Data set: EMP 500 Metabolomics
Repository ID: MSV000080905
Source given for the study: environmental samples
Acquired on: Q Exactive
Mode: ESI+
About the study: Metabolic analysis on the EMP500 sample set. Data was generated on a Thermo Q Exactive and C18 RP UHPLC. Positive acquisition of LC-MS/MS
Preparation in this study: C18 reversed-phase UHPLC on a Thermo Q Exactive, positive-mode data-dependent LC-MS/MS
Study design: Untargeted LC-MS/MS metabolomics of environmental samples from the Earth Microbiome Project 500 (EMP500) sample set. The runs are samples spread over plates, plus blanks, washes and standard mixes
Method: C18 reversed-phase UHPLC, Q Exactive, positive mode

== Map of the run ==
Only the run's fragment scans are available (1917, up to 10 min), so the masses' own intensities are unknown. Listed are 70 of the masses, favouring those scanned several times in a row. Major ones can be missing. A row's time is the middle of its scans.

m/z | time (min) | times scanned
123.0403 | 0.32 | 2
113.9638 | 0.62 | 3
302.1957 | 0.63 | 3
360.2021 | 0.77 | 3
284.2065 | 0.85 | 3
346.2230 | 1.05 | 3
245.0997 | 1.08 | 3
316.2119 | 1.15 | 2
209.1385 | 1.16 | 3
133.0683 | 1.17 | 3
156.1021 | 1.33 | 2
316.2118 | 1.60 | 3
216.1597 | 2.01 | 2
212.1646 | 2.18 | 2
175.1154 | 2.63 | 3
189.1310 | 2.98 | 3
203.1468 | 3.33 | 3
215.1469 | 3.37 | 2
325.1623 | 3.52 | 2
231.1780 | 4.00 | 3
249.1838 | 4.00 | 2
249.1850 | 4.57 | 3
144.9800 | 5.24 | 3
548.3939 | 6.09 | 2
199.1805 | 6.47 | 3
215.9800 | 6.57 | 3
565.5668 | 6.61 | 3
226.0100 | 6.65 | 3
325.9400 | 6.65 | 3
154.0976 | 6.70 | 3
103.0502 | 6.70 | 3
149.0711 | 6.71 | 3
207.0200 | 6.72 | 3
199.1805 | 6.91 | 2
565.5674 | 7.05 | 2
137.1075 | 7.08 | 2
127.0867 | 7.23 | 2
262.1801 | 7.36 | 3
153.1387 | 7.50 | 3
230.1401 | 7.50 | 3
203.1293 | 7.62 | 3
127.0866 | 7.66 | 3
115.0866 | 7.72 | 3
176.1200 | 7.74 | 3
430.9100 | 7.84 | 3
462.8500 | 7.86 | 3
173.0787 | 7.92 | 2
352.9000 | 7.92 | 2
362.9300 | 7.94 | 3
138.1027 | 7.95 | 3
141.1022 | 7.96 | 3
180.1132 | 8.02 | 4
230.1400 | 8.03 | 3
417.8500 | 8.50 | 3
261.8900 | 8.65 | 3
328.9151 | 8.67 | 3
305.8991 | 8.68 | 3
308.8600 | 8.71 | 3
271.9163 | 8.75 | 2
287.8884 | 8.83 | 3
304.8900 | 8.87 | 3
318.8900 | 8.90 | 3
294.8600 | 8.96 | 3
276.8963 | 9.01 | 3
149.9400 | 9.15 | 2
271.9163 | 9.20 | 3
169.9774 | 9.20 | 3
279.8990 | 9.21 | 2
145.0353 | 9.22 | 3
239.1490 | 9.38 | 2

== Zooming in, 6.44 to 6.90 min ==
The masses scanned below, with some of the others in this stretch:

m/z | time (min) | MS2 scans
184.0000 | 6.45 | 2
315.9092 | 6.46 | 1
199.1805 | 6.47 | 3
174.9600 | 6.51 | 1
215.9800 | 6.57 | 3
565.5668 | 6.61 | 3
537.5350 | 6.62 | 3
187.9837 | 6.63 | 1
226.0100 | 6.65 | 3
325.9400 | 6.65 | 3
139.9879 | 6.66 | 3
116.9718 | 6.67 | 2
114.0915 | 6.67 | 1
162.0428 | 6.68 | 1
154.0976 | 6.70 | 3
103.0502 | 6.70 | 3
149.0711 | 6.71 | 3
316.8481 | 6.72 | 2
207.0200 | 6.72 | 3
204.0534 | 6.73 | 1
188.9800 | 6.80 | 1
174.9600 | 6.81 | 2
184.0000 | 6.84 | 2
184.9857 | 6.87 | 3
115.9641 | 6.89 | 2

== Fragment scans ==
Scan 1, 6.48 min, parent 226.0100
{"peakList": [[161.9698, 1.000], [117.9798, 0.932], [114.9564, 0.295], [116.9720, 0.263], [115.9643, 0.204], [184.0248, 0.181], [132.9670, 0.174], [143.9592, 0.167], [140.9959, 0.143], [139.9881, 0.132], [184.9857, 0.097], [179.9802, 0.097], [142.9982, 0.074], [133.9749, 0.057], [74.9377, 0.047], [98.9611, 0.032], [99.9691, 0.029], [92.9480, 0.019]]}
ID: Likely inorganic or metal-containing ion.

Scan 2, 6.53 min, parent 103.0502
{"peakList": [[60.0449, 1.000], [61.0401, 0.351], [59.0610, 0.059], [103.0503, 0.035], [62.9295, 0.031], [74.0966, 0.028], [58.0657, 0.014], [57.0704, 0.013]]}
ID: Likely Acetylurea, CC(=O)NC(N)=O (C3H6N2O2, [M+H]+).
Ranked candidates for C3H6N2O2 [M+H]+:
  80% Acetylurea, CC(=O)NC(N)=O
  20% something else
Peaks:
  103.0503 C3H7N2O2+ precursor
  60.0449 C2H6NO+ (loss of HNCO)
  59.0610 C2H7N2+ (loss of CO2)

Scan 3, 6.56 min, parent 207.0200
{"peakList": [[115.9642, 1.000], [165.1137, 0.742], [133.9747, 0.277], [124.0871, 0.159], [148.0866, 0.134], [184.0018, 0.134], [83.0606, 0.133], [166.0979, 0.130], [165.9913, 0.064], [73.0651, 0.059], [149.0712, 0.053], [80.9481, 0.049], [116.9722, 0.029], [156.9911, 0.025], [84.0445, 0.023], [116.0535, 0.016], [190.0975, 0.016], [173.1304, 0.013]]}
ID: Not annotated.

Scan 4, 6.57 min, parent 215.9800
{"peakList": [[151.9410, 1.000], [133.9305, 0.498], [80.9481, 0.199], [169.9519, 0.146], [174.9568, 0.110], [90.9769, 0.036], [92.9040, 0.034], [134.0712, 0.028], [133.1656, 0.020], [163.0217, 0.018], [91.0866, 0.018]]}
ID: Likely inorganic or metal-containing ion.

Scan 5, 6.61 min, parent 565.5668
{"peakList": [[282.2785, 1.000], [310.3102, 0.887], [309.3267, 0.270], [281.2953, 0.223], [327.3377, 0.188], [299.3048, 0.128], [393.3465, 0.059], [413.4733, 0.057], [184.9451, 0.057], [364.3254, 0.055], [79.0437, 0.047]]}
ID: [M+H]+ of C36H72N2O2; probably N-[2-(hexadecanoylamino)ethyl]octadecanamide, CCCCCCCCCCCCCCCCCC(=O)NCCNC(=O)CCCCCCCCCCCCCCC or a near isomer. Class: Fatty Acyls.
Peaks:
  327.3377 C20H43N2O+
  310.3102 C20H40NO+
  309.3267 C20H41N2+
  299.3048 C18H39N2O+
  282.2785 C18H36NO+
  281.2953 C18H37N2+

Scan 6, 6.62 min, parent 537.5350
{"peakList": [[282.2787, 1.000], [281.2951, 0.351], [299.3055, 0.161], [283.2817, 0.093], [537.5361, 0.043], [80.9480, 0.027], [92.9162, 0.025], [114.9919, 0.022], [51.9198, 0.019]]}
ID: [M+H]+ of C34H68N2O2; a weak lead is N-[2-(hexadecanoylamino)ethyl]hexadecanamide, CCCCCCCCCCCCCCCC(=O)NCCNC(=O)CCCCCCCCCCCCCCC or something close to it. Class: Fatty Acyls.
Peaks:
  537.5361 C34H69N2O2+ precursor
  299.3055 C18H39N2O+
  282.2787 C18H36NO+
  281.2951 C18H37N2+

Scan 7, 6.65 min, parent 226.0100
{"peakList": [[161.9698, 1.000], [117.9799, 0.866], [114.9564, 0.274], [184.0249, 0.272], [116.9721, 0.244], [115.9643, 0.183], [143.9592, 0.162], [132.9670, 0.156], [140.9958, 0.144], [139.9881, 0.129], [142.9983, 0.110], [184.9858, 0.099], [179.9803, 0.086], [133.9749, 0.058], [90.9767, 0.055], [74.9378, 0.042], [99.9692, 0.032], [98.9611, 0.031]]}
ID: Likely inorganic or metal-containing ion.

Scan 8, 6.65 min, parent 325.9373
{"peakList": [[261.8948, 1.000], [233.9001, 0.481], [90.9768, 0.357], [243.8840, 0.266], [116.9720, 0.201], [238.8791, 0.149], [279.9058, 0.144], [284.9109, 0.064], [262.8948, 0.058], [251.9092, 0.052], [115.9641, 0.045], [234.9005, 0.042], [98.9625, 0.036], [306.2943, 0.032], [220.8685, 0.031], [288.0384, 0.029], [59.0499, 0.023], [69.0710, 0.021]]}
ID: Likely inorganic or metal-containing ion.

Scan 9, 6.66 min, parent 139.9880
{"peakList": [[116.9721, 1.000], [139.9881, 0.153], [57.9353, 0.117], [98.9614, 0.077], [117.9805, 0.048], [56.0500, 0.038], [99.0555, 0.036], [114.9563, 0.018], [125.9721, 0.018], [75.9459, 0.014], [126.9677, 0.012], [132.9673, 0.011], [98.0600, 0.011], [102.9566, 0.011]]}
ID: Likely inorganic or metal-containing ion. This scan alone may not settle the call.

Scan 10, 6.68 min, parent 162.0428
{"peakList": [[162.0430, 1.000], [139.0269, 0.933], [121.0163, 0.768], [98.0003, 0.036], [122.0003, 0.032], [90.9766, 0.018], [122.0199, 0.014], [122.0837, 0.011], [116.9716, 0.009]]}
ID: Likely calcium adduct ion: CaC2H10N4O2+.

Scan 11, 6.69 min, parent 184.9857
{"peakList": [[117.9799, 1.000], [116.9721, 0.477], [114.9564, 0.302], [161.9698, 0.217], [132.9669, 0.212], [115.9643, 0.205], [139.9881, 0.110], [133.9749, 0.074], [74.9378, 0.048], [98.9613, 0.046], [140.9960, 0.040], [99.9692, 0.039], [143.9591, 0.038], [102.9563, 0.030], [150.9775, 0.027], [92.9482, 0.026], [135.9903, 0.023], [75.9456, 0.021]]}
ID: Likely inorganic or metal-containing ion.

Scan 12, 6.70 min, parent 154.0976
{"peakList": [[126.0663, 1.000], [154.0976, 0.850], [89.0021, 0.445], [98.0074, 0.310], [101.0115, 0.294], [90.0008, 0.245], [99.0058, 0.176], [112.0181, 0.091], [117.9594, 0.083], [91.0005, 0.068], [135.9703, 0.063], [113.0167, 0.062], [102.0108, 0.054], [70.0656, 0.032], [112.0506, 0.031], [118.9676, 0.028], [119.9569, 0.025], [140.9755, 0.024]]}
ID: Likely formula C7H11N3O ([M+H]+, ion C7H12N3O+).

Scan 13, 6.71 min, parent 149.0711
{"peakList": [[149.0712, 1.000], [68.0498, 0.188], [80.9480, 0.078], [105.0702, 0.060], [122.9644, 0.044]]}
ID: Tentative composition C8H9N2O+.
Ranked candidates for C8H8N2O [M+H]+:
  16% N-prop-2-ynyl-1H-pyrrole-2-carboxamide, C#CCNC(=O)c1ccc[nH]1
  84% something else
Peaks:
  149.0712 C8H9N2O+ precursor
  68.0498 C4H6N+ (loss of C4H3NO)

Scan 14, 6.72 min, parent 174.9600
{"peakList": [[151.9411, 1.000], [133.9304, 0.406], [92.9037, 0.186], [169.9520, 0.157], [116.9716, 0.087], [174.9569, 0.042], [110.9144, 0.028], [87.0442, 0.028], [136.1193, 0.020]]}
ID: Likely inorganic or metal-containing ion.

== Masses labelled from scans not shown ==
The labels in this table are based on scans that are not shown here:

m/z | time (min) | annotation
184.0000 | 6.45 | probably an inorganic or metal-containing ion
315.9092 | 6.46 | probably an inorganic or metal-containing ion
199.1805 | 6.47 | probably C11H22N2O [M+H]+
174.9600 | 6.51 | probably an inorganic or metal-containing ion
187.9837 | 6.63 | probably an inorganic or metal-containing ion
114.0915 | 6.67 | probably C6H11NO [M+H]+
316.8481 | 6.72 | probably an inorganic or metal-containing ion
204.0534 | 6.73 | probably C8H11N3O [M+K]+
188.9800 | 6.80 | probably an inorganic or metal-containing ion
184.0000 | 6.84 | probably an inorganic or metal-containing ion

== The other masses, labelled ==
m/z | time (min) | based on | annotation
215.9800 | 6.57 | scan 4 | probably an inorganic or metal-containing ion
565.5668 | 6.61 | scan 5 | likely N-[2-(hexadecanoylamino)ethyl]octadecanamide or an isomer, C36H72N2O2 [M+H]+, usually a lab contaminant
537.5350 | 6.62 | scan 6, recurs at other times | tentatively N-[2-(hexadecanoylamino)ethyl]hexadecanamide or an isomer, C34H68N2O2 [M+H]+, usually a lab contaminant (perhaps background, or a peak's tail)
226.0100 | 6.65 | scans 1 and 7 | probably an inorganic or metal-containing ion
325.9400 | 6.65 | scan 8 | probably an inorganic or metal-containing ion
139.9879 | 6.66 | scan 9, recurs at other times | probably an inorganic or metal-containing ion (perhaps background, or a peak's tail)
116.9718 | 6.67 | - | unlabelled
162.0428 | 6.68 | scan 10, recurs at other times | probably a calcium adduct ion (perhaps background, or a peak's tail)
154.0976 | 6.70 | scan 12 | probably C7H11N3O [M+H]+
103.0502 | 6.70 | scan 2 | likely Acetylurea, C3H6N2O2 [M+H]+
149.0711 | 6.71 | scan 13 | tentatively C8H9N2O+
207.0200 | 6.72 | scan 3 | unlabelled
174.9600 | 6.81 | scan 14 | probably an inorganic or metal-containing ion
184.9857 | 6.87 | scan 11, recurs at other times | probably an inorganic or metal-containing ion (perhaps background, or a peak's tail)
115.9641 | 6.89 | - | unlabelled